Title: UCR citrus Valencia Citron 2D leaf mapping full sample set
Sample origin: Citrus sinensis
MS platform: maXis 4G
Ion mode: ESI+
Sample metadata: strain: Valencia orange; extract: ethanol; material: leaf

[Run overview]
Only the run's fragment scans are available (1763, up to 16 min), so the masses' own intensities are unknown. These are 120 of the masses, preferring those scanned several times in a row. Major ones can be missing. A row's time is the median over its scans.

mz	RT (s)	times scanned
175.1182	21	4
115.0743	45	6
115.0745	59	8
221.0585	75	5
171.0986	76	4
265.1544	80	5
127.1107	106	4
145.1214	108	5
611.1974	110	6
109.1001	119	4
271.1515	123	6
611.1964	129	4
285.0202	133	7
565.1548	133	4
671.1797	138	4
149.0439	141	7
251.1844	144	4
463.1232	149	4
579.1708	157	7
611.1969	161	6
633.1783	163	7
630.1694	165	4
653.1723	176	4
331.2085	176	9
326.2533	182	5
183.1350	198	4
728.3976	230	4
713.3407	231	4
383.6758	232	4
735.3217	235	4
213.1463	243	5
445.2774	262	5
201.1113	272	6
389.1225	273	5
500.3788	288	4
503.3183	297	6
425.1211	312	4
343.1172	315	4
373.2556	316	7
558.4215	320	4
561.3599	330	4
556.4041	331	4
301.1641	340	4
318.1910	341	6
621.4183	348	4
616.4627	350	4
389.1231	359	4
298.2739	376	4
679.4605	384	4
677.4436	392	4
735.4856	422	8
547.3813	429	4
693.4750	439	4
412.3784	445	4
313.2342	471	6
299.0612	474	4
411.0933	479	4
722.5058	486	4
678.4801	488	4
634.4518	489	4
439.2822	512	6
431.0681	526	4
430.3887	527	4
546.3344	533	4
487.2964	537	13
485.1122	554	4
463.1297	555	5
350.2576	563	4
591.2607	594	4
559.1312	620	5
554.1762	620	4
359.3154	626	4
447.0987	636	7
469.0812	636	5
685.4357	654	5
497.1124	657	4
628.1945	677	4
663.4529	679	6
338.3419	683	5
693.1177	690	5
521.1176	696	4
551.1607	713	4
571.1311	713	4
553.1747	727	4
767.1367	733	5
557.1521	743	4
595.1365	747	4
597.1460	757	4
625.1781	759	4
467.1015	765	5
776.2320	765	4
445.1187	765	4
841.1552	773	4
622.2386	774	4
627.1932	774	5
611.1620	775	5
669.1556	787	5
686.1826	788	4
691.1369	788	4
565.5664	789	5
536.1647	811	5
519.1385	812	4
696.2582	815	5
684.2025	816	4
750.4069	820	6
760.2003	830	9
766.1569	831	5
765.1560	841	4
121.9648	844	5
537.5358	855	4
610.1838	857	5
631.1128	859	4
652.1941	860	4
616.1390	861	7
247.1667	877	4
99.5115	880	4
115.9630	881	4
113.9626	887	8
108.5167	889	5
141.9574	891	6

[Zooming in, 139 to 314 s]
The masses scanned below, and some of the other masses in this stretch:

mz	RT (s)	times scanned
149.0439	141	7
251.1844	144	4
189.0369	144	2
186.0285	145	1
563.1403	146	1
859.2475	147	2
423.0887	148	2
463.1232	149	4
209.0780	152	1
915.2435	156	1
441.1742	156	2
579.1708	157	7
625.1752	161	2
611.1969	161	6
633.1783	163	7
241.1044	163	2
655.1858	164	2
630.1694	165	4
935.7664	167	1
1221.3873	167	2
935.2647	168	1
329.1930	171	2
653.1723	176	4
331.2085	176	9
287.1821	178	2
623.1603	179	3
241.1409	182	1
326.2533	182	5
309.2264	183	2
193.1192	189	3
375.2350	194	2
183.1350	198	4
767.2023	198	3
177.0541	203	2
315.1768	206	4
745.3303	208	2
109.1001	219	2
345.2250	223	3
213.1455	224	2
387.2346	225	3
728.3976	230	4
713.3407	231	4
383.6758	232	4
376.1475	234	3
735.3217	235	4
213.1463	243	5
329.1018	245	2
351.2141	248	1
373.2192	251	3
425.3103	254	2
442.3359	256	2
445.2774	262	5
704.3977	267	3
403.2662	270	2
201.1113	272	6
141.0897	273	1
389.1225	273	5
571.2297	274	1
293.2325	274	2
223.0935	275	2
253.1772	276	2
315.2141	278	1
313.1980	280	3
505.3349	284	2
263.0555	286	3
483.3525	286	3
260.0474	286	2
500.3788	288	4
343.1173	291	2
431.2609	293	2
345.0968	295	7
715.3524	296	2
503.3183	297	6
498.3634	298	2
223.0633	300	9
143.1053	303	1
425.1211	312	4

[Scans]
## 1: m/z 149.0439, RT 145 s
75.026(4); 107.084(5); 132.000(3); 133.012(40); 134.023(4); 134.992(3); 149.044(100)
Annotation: Ion formula probably C4H6N4NaO+. This scan alone may not settle the call. Estimated probability 0.73.

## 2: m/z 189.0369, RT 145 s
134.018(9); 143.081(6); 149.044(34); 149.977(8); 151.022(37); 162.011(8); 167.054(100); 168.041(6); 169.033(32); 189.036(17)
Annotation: Likely siloxane background ion. Estimated probability 0.95.

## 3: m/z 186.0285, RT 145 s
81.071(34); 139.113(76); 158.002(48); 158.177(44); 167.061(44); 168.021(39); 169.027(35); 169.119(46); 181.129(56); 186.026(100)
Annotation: Unknown.

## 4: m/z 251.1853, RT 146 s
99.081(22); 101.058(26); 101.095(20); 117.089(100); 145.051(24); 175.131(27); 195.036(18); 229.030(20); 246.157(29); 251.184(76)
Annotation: Composition C12H27O5+; not identified further. This scan alone may not settle the call. Much of the strong signal is not assigned to this ion.

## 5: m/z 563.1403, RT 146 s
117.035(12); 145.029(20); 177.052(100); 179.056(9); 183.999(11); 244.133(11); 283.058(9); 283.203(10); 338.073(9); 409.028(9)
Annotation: Ion formula probably C26H27O14+. This scan alone may not settle the call. Much of the strong signal is not assigned to this ion.

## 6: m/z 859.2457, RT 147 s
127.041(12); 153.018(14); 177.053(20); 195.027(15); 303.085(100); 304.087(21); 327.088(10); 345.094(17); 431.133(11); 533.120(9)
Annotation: C37H47O23+; most likely C37H46O23 as [M+H]+. No structure assigned. Estimated probability 0.88. Class: Flavonoids.
Fragment ions:
  m/z 153.018 C7H5O4+
  m/z 177.053 C10H9O3+
  m/z 195.027 C9H7O5+
  m/z 303.085 C16H15O6+
  m/z 327.088 C18H15O6+
  m/z 345.094 C18H17O7+
  m/z 431.133 C22H23O9+
  m/z 533.120 C14H29O21+

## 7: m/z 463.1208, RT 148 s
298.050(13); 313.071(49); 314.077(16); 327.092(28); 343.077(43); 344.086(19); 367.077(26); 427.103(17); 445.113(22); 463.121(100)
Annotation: Ion formula probably C22H23O11+.

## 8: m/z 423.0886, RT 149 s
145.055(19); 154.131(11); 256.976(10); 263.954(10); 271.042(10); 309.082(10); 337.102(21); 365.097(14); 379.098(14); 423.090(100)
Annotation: Ion formula probably C17H20NaO11+. This scan alone may not settle the call.

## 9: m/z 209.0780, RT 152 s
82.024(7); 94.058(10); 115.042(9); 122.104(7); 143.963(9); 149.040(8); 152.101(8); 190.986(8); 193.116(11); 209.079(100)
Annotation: Ion formula probably C9H14NaO4+. This ion alone may not settle the call.

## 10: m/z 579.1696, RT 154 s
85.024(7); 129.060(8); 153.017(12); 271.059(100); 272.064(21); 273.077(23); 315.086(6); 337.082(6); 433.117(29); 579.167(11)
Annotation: C27H31O14+; most likely C27H30O14 as [M+H]+. No structure assigned. Estimated probability 0.83.
Fragment ions:
  m/z 153.017 C7H5O4+
  m/z 271.059 C15H11O5+
  m/z 273.077 C15H13O5+
  m/z 315.086 C17H15O6+
  m/z 579.167 C27H31O14+ precursor

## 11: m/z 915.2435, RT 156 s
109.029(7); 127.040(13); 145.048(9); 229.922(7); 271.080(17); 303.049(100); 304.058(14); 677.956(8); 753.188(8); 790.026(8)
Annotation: Ion formula probably C39H47O25+. Estimated probability 0.75.
Fragment ions:
  m/z 109.029 C6H5O2+
  m/z 127.040 C6H7O3+
  m/z 145.048 C6H9O4+
  m/z 271.080 C12H15O7+
  m/z 303.049 C15H11O7+
  m/z 753.188 C33H37O20+

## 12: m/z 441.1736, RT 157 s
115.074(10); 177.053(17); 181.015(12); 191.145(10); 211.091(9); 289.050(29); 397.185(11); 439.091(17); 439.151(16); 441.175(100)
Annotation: Ion formula probably C19H30NaO10+. This scan alone may not settle the call.

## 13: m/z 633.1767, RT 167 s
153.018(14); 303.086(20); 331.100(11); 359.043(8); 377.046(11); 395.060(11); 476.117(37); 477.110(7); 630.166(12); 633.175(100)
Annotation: Ion formula probably C28H34NaO15+. Estimated probability 0.86.
Ranked candidates for C28H34O15 [M+Na]+:
  Hesperidin, COc1ccc(C2CC(=O)c3c(O)cc(OC4OC(COC5OC(C)C(O)C(O)C5O)C(O)C(O)C4O)cc3O2)cc1O: 0.07
  Clematin, COc1cc(C2CC(=O)c3c(O)cc(OC4OC(COC5OC(C)C(O)C(O)C5O)C(O)C(O)C4O)cc3O2)ccc1O: 0.05
  COc1cc(C2CC(=O)c3c(O)cc(OC4OC(CO)C(O)C(O)C4OC4OC(C)C(O)C(O)C4O)cc3O2)ccc1O: 0.03
  none of these: 0.85
Fragment ions:
  m/z 153.018 C7H5O4+
  m/z 303.086 C16H15O6+
  m/z 633.175 C28H34NaO15+ precursor

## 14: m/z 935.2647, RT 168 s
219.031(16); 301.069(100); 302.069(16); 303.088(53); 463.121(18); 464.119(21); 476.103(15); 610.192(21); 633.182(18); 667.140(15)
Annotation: Ion formula probably C39H51O26+. Estimated probability 0.82.
Fragment ions:
  m/z 301.069 C16H13O6+
  m/z 463.121 C22H23O11+
  m/z 667.140 C18H35O26+

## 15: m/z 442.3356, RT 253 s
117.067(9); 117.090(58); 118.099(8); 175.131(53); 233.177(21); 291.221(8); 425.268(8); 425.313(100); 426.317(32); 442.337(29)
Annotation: Ion formula probably C21H48NO8+. This scan alone may not settle the call. Estimated probability 0.75.
Fragment ions:
  m/z 117.090 C6H13O2+
  m/z 425.313 C21H45O8+ (loss of NH3)
  m/z 442.337 C21H48NO8+ precursor

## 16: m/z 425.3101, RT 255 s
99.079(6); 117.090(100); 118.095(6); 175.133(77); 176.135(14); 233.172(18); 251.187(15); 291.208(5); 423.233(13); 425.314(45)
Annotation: Likely PPG (7), CC(O)COC(C)COC(C)COC(C)COC(C)COC(C)COC(C)CO (C21H44O8, [M+H]+). This scan alone may not settle the call. Estimated probability 0.77.
Ranked candidates for C21H44O8 [M+H]+:
  PPG (7), CC(O)COC(C)COC(C)COC(C)COC(C)COC(C)COC(C)CO: 0.77
  CC(O)COCC(C)OCC(C)OCC(C)OCC(C)OCC(C)OCC(C)O: 0.05
  none of these: 0.18
Fragment ions:
  m/z 99.079 C6H11O+
  m/z 117.090 C6H13O2+
  m/z 175.133 C9H19O3+
  m/z 425.314 C21H45O8+ precursor

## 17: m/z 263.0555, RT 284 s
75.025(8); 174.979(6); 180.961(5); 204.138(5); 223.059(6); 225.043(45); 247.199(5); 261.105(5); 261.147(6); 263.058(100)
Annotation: Likely siloxane background ion. This scan alone may not settle the call. Estimated probability 0.93.

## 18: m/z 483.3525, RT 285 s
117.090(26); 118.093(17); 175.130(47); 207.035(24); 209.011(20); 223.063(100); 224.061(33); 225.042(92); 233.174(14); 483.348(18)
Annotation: Likely siloxane background ion. Estimated probability 0.95.

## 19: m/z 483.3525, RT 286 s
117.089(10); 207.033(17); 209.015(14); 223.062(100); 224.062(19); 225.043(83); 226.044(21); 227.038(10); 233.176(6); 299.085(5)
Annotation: Likely siloxane background ion. Estimated probability 0.95.

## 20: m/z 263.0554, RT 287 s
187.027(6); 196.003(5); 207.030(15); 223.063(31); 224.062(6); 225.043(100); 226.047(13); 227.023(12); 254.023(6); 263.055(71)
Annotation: Likely siloxane background ion. Estimated probability 0.95.

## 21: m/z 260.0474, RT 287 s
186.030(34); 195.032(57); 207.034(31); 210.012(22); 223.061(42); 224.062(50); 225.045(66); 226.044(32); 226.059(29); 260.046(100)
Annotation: Ion formula probably C12H10N3O2S+. This scan alone may not settle the call.

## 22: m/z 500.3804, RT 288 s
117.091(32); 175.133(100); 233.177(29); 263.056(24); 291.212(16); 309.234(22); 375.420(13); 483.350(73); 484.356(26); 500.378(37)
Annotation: Ion formula probably C24H54NO9+. Estimated probability 0.58.
Fragment ions:
  m/z 117.091 C6H13O2+
  m/z 175.133 C9H19O3+
  m/z 483.350 C24H51O9+ (loss of NH3)
  m/z 500.378 C24H54NO9+ precursor

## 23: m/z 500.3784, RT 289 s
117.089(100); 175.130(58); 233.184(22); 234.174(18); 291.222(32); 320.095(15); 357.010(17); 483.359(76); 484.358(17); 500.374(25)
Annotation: Composition C24H54NO9+; not identified further. This scan alone may not settle the call.

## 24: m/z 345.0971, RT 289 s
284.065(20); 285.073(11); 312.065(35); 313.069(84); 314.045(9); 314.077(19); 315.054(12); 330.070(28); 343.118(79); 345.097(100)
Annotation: Composition C18H17O7+; not identified further. This scan alone may not settle the call. Estimated probability 0.93.
Ranked candidates for C18H17O7 [M]+:
  Hirsutidin, COc1cc(O)c2cc(O)c(-c3cc(OC)c(O)c(OC)c3)[o+]c2c1: 0.20
  none of these: 0.80
Fragment ions:
  m/z 285.073 C16H13O5+ (loss of C2H4O2)
  m/z 313.069 C17H13O6+ (loss of CH4O)
  m/z 345.097 C18H17O7+ precursor

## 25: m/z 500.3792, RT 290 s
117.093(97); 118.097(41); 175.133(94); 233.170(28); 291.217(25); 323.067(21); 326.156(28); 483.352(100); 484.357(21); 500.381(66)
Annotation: Tentatively PPG (8), CC(O)COC(C)COC(C)COC(C)COC(C)COC(C)COC(C)COC(C)CO (C24H50O9, [M+NH4]+). Much of the strong signal is not assigned to this ion.

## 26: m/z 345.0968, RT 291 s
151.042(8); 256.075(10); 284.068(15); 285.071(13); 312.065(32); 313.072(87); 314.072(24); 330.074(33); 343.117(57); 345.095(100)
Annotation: Composition C18H17O7+; not identified further. This scan alone may not settle the call.

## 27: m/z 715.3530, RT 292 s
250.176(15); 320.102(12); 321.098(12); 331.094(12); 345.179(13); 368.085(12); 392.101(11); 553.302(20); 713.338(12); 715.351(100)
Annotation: Precursor loses C6H10O5 to 553.302.

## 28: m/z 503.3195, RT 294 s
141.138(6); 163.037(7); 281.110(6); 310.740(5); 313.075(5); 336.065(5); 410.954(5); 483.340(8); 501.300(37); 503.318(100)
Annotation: Fragments with one fitting formula: 141.138 C8H17N2+.

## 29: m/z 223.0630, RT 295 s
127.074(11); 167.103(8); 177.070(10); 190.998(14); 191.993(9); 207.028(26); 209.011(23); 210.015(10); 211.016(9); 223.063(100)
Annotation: Likely siloxane background ion. This scan alone may not settle the call. Estimated probability 0.93.

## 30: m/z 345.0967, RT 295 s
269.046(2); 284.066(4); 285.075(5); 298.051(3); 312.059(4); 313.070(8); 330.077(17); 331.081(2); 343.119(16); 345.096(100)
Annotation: Composition C18H17O7+; not identified further.

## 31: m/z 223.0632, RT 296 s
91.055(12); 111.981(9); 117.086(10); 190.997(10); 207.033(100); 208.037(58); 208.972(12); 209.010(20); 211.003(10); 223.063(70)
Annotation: Likely siloxane background ion. Estimated probability 0.95.

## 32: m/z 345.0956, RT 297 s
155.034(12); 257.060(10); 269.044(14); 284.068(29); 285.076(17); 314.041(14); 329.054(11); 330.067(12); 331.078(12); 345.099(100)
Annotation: C18H17O7+; most likely C18H16O7 as [M+H]+. No structure assigned.

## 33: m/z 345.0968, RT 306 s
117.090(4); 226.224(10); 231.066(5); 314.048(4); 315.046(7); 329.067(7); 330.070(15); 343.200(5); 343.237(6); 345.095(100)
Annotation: Ion formula probably C18H17O7+.

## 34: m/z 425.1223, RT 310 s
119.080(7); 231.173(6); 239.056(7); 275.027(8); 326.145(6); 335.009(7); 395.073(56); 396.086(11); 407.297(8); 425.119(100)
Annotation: C21H22NaO8+; most likely C21H22O8 as [M+Na]+. No structure assigned. Estimated probability 0.82. Class: Flavonoids. This scan alone may not settle the call.
Fragment ions:
  m/z 239.056 C11H11O6+
  m/z 395.073 C19H16NaO8+ (loss of C2H6)
  m/z 425.119 C21H22NaO8+ precursor

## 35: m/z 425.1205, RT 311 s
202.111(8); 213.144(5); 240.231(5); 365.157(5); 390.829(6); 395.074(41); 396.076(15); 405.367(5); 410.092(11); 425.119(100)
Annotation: C21H22NaO8+; most likely C21H22O8 as [M+Na]+. No structure assigned.

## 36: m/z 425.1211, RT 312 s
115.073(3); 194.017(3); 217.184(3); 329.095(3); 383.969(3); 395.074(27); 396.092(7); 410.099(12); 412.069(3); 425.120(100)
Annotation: C21H22NaO8+; most likely C21H22O8 as [M+Na]+. No structure assigned. Estimated probability 0.86. Class: Flavonoids.
Ranked candidates for C21H22O8 [M+Na]+:
  Nobiletin, COc1ccc(-c2cc(=O)c3c(OC)c(OC)c(OC)c(OC)c3o2)cc1OC: 0.13
  Hexamethylquercetagetin, COc1ccc(-c2oc3cc(OC)c(OC)c(OC)c3c(=O)c2OC)cc1OC: 0.04
  COc1ccc(OC)c(-c2cc(=O)c3c(OC)c(OC)c(OC)c(OC)c3o2)c1: 0.04
  none of these: 0.79
Fragment ions:
  m/z 395.074 C19H16NaO8+ (loss of C2H6)
  m/z 425.120 C21H22NaO8+ precursor

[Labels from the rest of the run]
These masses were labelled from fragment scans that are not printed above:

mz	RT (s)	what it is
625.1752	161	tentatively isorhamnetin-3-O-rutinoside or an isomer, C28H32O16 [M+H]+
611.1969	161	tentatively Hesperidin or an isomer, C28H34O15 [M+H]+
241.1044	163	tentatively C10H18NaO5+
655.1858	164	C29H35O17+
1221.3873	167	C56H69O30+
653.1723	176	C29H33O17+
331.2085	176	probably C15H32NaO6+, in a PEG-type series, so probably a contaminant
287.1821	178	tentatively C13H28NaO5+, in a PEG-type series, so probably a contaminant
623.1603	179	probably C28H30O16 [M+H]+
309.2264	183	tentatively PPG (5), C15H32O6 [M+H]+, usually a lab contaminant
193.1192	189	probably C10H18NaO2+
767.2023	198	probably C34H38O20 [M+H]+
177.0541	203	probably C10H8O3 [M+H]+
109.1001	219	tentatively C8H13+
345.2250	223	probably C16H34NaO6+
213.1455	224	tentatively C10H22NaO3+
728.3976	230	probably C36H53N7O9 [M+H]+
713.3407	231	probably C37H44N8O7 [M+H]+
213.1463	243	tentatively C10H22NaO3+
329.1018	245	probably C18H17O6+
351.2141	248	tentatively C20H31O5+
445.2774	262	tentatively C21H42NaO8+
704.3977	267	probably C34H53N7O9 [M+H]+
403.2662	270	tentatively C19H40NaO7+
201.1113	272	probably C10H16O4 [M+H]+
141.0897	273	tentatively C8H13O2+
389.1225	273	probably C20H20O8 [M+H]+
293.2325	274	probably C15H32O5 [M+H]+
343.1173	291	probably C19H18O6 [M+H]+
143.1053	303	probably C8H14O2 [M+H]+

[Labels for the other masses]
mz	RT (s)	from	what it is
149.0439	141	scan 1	tentatively C4H6N4NaO+
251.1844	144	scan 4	probably C12H27O5+ (the spectrum may be mixed)
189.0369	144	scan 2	probably a siloxane background ion
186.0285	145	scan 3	unknown
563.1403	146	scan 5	tentatively C26H27O14+ (the spectrum may be mixed)
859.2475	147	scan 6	probably C37H46O23 [M+H]+
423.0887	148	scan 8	tentatively C17H20NaO11+
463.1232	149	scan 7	tentatively C22H23O11+
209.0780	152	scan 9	tentatively C9H14NaO4+
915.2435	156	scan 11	tentatively C39H47O25+
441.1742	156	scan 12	tentatively C19H30NaO10+
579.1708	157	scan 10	probably C27H30O14 [M+H]+
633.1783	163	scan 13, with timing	probably [M+Na]+ of the molecule that gives 611.1969 (tentatively Hesperidin or an isomer)
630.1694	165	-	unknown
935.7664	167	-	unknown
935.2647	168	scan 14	tentatively C39H51O26+
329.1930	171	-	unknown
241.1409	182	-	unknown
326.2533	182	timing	probably [M+NH4]+ of the molecule that gives 309.2264 (tentatively PPG (5)), usually a lab contaminant
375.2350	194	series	probably an ethoxylated polymer, one of a series 44.026 Da apart in neutral mass
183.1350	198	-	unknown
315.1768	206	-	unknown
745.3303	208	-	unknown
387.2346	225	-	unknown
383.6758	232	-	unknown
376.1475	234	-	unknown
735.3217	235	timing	probably [M+Na]+ of the molecule that gives 713.3407 (C37H44N8O7)
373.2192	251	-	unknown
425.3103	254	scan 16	likely PPG (7), C21H44O8 [M+H]+, usually a lab contaminant
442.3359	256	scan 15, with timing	probably [M+NH4]+ of the molecule that gives 425.3103 (likely PPG (7)), usually a lab contaminant
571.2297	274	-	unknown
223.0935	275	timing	probably [M+Na]+ of the molecule that gives 201.1113 (C10H16O4)
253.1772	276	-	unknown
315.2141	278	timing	probably [M+Na]+ of the molecule that gives 293.2325 (C15H32O5)
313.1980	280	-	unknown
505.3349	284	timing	probably [M+Na]+ of the molecule that gives 500.3788 (tentatively PPG (8)), usually a lab contaminant
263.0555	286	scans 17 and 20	probably a siloxane background ion
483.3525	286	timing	probably [M+H]+ of the molecule that gives 500.3788 (tentatively PPG (8)), usually a lab contaminant
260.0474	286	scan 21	tentatively C12H10N3O2S+
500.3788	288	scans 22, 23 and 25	tentatively PPG (8), C24H50O9 [M+NH4]+ (the spectrum may be mixed), usually a lab contaminant
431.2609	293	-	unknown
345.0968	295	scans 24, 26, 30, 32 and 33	probably C18H16O7 [M+H]+
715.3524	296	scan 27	unknown
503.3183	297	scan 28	unknown
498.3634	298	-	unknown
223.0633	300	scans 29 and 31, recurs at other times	probably a siloxane background ion (perhaps background, or a peak's tail)
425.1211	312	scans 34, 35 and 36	probably C21H22O8 [M+Na]+

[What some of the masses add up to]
- At 161 s, 2 masses probably come from one molecule, tentatively Hesperidin or an isomer (C28H34O15): 611.1969 [M+H]+ and 633.1783 [M+Na]+.
- At 183 s, 2 masses probably come from one molecule, tentatively PPG (5) (C15H32O6), usually a lab contaminant: 309.2264 [M+H]+ and 326.2533 [M+NH4]+.
- At 231 s, 2 masses probably come from one molecule, C37H44N8O7: 713.3407 [M+H]+ and 735.3217 [M+Na]+.
- At 254 s, 2 masses probably come from one molecule, likely PPG (7) (C21H44O8), usually a lab contaminant: 425.3103 [M+H]+ and 442.3359 [M+NH4]+.
- At 272 s, 2 masses probably come from one molecule, C10H16O4: 201.1113 [M+H]+ and 223.0935 [M+Na]+.
- At 274 s, 2 masses probably come from one molecule, C15H32O5: 293.2325 [M+H]+ and 315.2141 [M+Na]+.
- At 288 s, 3 masses probably come from one molecule, tentatively PPG (8) (C24H50O9), usually a lab contaminant: 500.3788 [M+NH4]+, 483.3525 [M+H]+ and 505.3349 [M+Na]+.